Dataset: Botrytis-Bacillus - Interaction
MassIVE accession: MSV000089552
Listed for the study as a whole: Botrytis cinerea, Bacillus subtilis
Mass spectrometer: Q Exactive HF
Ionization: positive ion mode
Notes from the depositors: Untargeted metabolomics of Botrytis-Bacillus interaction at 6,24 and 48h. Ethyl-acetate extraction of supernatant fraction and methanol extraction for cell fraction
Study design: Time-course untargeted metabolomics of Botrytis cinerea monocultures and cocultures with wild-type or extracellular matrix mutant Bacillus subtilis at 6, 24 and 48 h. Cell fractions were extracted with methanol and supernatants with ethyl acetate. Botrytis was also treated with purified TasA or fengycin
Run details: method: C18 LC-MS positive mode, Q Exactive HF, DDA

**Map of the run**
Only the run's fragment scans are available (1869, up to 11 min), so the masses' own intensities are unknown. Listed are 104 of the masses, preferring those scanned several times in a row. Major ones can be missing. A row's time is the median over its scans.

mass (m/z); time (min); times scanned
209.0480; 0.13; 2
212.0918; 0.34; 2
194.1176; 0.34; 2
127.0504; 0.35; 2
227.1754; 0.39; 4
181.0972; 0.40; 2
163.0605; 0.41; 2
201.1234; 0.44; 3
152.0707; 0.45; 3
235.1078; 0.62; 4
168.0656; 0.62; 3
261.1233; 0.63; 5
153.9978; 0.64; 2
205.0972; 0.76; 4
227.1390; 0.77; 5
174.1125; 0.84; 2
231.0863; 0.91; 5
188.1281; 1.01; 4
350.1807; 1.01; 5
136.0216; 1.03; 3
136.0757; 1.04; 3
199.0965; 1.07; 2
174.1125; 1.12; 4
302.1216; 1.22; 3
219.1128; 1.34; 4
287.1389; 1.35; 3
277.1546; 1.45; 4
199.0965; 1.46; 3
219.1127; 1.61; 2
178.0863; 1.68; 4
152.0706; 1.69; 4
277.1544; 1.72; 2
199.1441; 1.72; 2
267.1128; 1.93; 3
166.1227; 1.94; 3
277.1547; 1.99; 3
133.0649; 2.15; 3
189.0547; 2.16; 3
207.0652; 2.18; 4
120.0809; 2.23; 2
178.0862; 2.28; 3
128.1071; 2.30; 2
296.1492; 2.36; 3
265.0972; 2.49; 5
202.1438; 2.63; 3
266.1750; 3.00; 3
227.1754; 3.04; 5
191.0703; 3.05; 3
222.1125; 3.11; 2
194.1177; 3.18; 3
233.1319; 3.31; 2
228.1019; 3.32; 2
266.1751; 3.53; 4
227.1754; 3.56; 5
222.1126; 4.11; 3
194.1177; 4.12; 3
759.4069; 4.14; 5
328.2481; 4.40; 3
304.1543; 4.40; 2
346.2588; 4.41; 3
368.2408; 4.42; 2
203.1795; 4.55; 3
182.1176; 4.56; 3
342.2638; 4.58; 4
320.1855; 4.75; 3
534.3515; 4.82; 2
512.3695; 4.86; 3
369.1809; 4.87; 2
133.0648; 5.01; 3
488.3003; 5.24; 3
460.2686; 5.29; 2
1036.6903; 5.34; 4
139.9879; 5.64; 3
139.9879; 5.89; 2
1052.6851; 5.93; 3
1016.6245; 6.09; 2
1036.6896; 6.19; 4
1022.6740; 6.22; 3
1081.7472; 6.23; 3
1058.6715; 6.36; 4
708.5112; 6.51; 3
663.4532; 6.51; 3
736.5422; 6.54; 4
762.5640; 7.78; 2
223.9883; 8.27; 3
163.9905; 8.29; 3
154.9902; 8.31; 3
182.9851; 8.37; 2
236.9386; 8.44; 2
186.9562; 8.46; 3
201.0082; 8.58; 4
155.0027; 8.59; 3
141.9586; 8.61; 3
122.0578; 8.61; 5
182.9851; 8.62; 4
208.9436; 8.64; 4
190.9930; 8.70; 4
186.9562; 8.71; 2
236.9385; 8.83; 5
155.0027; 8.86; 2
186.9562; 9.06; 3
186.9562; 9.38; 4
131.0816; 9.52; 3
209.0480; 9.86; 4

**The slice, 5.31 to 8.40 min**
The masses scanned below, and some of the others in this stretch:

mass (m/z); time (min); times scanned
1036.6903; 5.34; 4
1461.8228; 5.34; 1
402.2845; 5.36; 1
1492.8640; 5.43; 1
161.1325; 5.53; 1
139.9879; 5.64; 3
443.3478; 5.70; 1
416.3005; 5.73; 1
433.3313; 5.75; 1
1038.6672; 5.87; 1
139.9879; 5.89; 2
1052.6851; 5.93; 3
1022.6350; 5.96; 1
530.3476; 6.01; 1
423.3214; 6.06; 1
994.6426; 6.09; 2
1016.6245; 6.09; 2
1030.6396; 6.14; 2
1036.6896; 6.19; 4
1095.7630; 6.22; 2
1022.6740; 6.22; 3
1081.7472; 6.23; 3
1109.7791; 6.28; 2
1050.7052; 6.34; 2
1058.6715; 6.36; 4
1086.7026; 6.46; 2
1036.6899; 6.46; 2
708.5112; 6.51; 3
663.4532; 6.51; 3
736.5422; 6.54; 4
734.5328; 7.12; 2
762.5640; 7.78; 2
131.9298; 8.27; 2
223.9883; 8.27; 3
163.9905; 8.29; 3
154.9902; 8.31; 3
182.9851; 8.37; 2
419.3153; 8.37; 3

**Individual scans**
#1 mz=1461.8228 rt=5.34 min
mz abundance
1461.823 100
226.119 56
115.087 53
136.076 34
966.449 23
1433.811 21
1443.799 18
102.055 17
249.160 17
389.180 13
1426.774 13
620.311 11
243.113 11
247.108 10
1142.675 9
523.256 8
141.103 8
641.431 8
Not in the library, but it fragments like Plipistatin (CCCCCCCCCCCCCC(O)CC(=O)NC(CCC(=O)O)C(=O)NC(CCCN)C(=O)NC1Cc2ccc(cc2)OC(=O)C(C(C)CC)NC(=O)C(Cc2ccc(O)cc2)NC(=O)C(CCC(N)=O)NC(=O)C2CCCN2C(=O)C(C)NC(=O)C(CCC(=O)O)NC(=O)C(C(C)O)NC1=O) offset by -1.9793 = +CH2 -O. So [M+H]+ of C73H112N12O19. The link is tentative.
Peaks:
  m/z 1461.823 precursor
  m/z 1433.811 C72H111N11O19+•
  m/z 249.160 C14H21N2O2+
  m/z 247.108 C13H15N2O3+
  m/z 243.113 C14H15N2O2+
  m/z 226.119 C10H16N3O3+
  m/z 141.103 C7H13N2O+
  m/z 136.076 C8H10NO+
  m/z 115.087 C5H11N2O+
  m/z 102.055 C4H8NO2+

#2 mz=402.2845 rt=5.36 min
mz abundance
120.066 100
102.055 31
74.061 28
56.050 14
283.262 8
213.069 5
Likely formula C21H39NO6 ([M+H]+, ion C21H40NO6+). Confidence 0.97. Class: Fatty Acyls.
Chance of each structure for C21H39NO6 [M+H]+:
  CC(O)C(NC(=O)CCCCCCCCCCCCCCCC(=O)O)C(=O)O (in silico), p=0.18
  not listed, p=0.82
Peaks:
  m/z 120.066 C4H10NO3+
  m/z 102.055 C4H8NO2+
  m/z 74.061 C3H8NO+
  m/z 56.050 C3H6N+

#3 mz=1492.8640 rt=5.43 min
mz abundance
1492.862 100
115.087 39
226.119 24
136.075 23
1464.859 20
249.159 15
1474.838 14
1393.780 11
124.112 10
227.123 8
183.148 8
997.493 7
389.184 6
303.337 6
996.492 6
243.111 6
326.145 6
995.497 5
The ion is C74H118N13O19+. This ion alone may not settle the call. Confidence 0.93.
Peaks:
  m/z 1492.862 precursor
  m/z 1474.838 C74H114N12O19+•
  m/z 1393.780 C72H105N12O16+
  m/z 249.159 C12H19N5O+•
  m/z 243.111 C10H11N8+
  m/z 226.119 C10H16N3O3+
  m/z 136.075 C8H10NO+
  m/z 124.112 C8H14N+
  m/z 115.087 C5H11N2O+

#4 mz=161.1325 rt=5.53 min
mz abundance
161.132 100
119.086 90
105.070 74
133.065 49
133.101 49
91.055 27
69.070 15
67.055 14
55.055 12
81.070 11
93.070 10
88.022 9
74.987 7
The ion is C12H17+. Confidence 1.00.
Chance of each structure for C12H18O [M+H-H2O]+:
  1-ethenyl-2-methyl-5-prop-1-en-2-ylcyclohex-2-en-1-ol, C=CC1(O)CC(C(=C)C)CC=C1C, p=0.11
  CC1(C)C2CC=C(C3(O)CC3)C1C2, p=0.07
  3-(6,6-dimethyl-2-bicyclo[3.1.1]hept-2-enyl)prop-2-en-1-ol, CC1(C)C2CC=C(C=CCO)C1C2, p=0.04
  4,7-dimethyl-2,3,4,4a,5,6-hexahydronaphthalen-2-ol, CC1=CC2=CC(O)CC(C)C2CC1, p=0.03
  not listed, p=0.75
Peaks:
  m/z 161.132 precursor
  m/z 133.101 C10H13+ (C2H4 lost)
  m/z 119.086 C9H11+ (C3H6 lost)
  m/z 105.070 C8H9+ (C4H8 lost)
  m/z 93.070 C7H9+ (C5H8 lost)
  m/z 91.055 C7H7+ (C5H10 lost)
  m/z 81.070 C6H9+ (C6H8 lost)
  m/z 69.070 C5H9+ (C7H8 lost)
  m/z 67.055 C5H7+ (C7H10 lost)
  m/z 55.055 C4H7+

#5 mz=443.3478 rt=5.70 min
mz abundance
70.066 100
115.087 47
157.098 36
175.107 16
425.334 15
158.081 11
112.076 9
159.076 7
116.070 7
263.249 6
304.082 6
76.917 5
Likely formula C24H46N2O5 ([M+H]+, ion C24H47N2O5+). Confidence 0.99.
Peaks:
  m/z 263.249 C17H31N2+
  m/z 175.107 C7H15N2O3+
  m/z 159.076 C6H11N2O3+
  m/z 158.081 C7H12NO3+
  m/z 157.098 C7H13N2O2+
  m/z 116.070 C5H10NO2+
  m/z 115.087 C5H11N2O+
  m/z 112.076 C6H10NO+
  m/z 70.066 C4H8N+

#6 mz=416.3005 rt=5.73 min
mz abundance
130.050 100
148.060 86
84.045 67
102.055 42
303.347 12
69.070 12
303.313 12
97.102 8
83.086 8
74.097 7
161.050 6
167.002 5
Likely formula C22H41NO6 ([M+H]+, ion C22H42NO6+). Confidence 0.98.
Chance of each structure for C22H41NO6 [M+H]+:
  CCCCCCCCCCCCCCC(O)CC(=O)NC(CCC(=O)O)C(=O)O (in silico), p=0.19
  not listed, p=0.81
Peaks:
  m/z 148.060 C5H10NO4+
  m/z 130.050 C5H8NO3+
  m/z 102.055 C4H8NO2+
  m/z 97.102 C7H13+
  m/z 84.045 C4H6NO+
  m/z 83.086 C6H11+
  m/z 74.097 C4H12N+
  m/z 69.070 C5H9+

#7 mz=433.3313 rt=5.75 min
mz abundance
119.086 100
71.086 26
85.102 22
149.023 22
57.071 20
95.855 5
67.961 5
The ion is C27H45O4+. A better scan would help confirm this. Confidence 0.95.
Peaks:
  m/z 149.023 C8H5O3+
  m/z 119.086 C9H11+
  m/z 85.102 C6H13+
  m/z 71.086 C5H11+
  m/z 57.071 C4H9+

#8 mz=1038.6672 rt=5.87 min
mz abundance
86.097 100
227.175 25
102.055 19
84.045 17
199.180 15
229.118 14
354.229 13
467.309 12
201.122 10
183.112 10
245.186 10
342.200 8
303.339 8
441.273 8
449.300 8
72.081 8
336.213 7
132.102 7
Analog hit: Surfactin B | CC(C)CCCCCCCCC1CC(=O)NC(CCC(=O)O)C(=O)NC(CC(C)C)C(=O)NC(CC(C)C)C(=O)NC(C(C)C)C(=O)NC(CC(=O)O)C(=O)NC(CC(C)C)C(=O)NC(CC(C)C)C(=O)O1 | [M+H]+ | delta +15.9949 | +O. Ion C52H92N7O14+, neutral C52H91N7O14. The link is tentative.
Peaks:
  m/z 467.309 C20H43N4O8+
  m/z 441.273 C21H37N4O6+
  m/z 336.213 C14H30N3O6+
  m/z 245.186 C12H25N2O3+
  m/z 229.118 C8H15N5O3+•
  m/z 227.175 C12H23N2O2+
  m/z 199.180 C11H23N2O+
  m/z 132.102 C6H14NO2+
  m/z 102.055 C4H8NO2+
  m/z 86.097 C5H12N+
  m/z 84.045 C4H6NO+
  m/z 72.081 C4H10N+

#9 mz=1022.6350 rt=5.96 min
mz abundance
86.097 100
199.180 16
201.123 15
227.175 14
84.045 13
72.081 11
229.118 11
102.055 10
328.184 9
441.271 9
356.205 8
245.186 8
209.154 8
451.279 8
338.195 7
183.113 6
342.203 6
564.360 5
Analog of Surfactin A (CC(C)CCCCCCCC1CC(=O)NC(CCC(=O)O)C(=O)NC(CC(C)C)C(=O)NC(CC(C)C)C(=O)NC(C(C)C)C(=O)NC(CC(=O)O)C(=O)NC(CC(C)C)C(=O)NC(CC(C)C)C(=O)O1); mass difference +13.9793, +O -H2. Likely C51H87N7O14, observed as [M+H]+. Probably CH2 oxidized to a carbonyl; the site is not known. Treat the relationship as a lead only.
Peaks:
  m/z 564.360 C25H50N5O9+
  m/z 338.195 C14H24N7O3+
  m/z 328.184 C10H26N5O7+
  m/z 245.186 C12H25N2O3+
  m/z 229.118 C10H17N2O4+
  m/z 209.154 C13H21O2+
  m/z 201.123 C9H17N2O3+
  m/z 199.180 C11H23N2O+
  m/z 183.113 C9H15N2O2+
  m/z 102.055 C4H8NO2+
  m/z 86.097 C5H12N+
  m/z 84.045 C4H6NO+

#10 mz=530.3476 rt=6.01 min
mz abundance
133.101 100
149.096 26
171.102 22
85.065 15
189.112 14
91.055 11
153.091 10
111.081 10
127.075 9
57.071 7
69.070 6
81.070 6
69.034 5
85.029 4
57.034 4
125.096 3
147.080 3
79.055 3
The ion is C31H48NO6+. Confidence 0.97.
Peaks:
  m/z 189.112 C9H17O4+
  m/z 171.102 C9H15O3+
  m/z 153.091 C9H13O2+
  m/z 149.096 C10H13O+
  m/z 133.101 C10H13+
  m/z 127.075 C7H11O2+
  m/z 111.081 C7H11O+
  m/z 91.055 C7H7+
  m/z 85.065 C5H9O+
  m/z 81.070 C6H9+
  m/z 69.070 C5H9+
  m/z 69.034 C4H5O+
  m/z 57.071 C4H9+

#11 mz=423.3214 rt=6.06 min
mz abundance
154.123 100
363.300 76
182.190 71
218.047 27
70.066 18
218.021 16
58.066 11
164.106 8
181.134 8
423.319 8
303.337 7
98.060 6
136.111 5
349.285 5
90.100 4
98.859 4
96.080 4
Best ion formula, uncertain: C24H43N2O4+. Confidence 0.79.
Peaks:
  m/z 423.319 precursor
  m/z 363.300 C22H39N2O2+ (C2H4O2 lost)
  m/z 349.285 C21H37N2O2+ (C3H6O2 lost)
  m/z 182.190 C12H24N+
  m/z 181.134 C10H17N2O+
  m/z 164.106 C10H14NO+
  m/z 154.123 C9H16NO+
  m/z 98.060 C5H8NO+
  m/z 70.066 C4H8N+
  m/z 58.066 C3H8N+

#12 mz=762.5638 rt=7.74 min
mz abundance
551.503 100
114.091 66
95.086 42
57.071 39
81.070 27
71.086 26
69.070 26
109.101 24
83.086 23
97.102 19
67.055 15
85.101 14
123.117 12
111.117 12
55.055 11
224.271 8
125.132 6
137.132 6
Likely formula C41H80NO9P ([M+H]+, ion C41H81NO9P+). Confidence 0.99. Class: Glycerophospholipids.
Chance of each structure for C41H80NO9P [M+H]+:
  CCCCCCCCCCCCCCCC(=O)OCC(COP(=O)(O)OCCNC(=O)CCC)OC(=O)CCCCCCCCCCCCCCC, p=0.44
  CCCCCCCCCCCCCCCCC(=O)OCC(COP(=O)(O)OCCNC(C)=O)OC(=O)CCCCCCCCCCCCCCCC, p=0.03
  not listed, p=0.53
Peaks:
  m/z 551.503 C35H67O4+
  m/z 137.132 C10H17+
  m/z 125.132 C9H17+
  m/z 123.117 C9H15+
  m/z 114.091 C6H12NO+
  m/z 111.117 C8H15+
  m/z 109.101 C8H13+
  m/z 97.102 C7H13+
  m/z 95.086 C7H11+
  m/z 85.101 C6H13+
  m/z 83.086 C6H11+
  m/z 81.070 C6H9+
  m/z 71.086 C5H11+
  m/z 69.070 C5H9+
  m/z 67.055 C5H7+
  m/z 57.071 C4H9+
  m/z 55.055 C4H7+

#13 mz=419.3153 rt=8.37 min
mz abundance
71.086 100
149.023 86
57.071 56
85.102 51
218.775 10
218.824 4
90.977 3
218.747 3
The ion is C26H43O4+. Confidence 1.00. Class: Benzene and substituted derivatives.
Peaks:
  m/z 149.023 C8H5O3+
  m/z 85.102 C6H13+
  m/z 71.086 C5H11+
  m/z 57.071 C4H9+

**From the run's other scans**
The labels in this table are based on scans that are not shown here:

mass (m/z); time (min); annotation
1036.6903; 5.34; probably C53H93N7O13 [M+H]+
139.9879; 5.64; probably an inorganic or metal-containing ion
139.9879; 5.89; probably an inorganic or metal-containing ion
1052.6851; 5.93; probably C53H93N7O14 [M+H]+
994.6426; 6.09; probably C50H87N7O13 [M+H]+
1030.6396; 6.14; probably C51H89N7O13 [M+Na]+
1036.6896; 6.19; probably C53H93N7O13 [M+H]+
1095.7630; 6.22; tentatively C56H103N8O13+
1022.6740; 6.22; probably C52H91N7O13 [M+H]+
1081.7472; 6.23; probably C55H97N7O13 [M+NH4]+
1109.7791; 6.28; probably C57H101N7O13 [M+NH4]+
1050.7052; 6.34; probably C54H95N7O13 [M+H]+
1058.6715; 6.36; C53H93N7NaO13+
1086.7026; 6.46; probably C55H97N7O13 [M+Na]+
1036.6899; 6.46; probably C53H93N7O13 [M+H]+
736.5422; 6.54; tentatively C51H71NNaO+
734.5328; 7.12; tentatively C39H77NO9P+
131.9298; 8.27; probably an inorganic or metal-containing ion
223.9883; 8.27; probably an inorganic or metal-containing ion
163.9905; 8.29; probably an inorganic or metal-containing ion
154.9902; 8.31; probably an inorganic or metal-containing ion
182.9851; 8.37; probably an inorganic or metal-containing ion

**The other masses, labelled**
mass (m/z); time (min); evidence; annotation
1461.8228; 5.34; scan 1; probably C73H112N12O19 [M+H]+
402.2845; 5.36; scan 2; probably C21H39NO6 [M+H]+
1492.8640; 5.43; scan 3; probably C74H118N13O19+
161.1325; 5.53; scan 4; C12H17+
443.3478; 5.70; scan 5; probably C24H46N2O5 [M+H]+
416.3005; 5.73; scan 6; probably C22H41NO6 [M+H]+
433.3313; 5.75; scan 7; probably C27H45O4+
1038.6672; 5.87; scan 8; probably C52H91N7O14 [M+H]+
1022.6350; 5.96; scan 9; probably C51H87N7O14 [M+H]+
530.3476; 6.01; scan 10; C31H48NO6+
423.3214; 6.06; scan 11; tentatively C24H43N2O4+
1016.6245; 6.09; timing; probably [M+Na]+ of the molecule that gives 994.6426 (C50H87N7O13)
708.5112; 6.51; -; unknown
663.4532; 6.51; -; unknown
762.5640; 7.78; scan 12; probably C41H80NO9P [M+H]+
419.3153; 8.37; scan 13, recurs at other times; C26H43O4+ (perhaps background, or a peak's tail)

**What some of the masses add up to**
- At 6.09 min, 2 masses probably come from one molecule, C50H87N7O13: 994.6426 [M+H]+ and 1016.6245 [M+Na]+.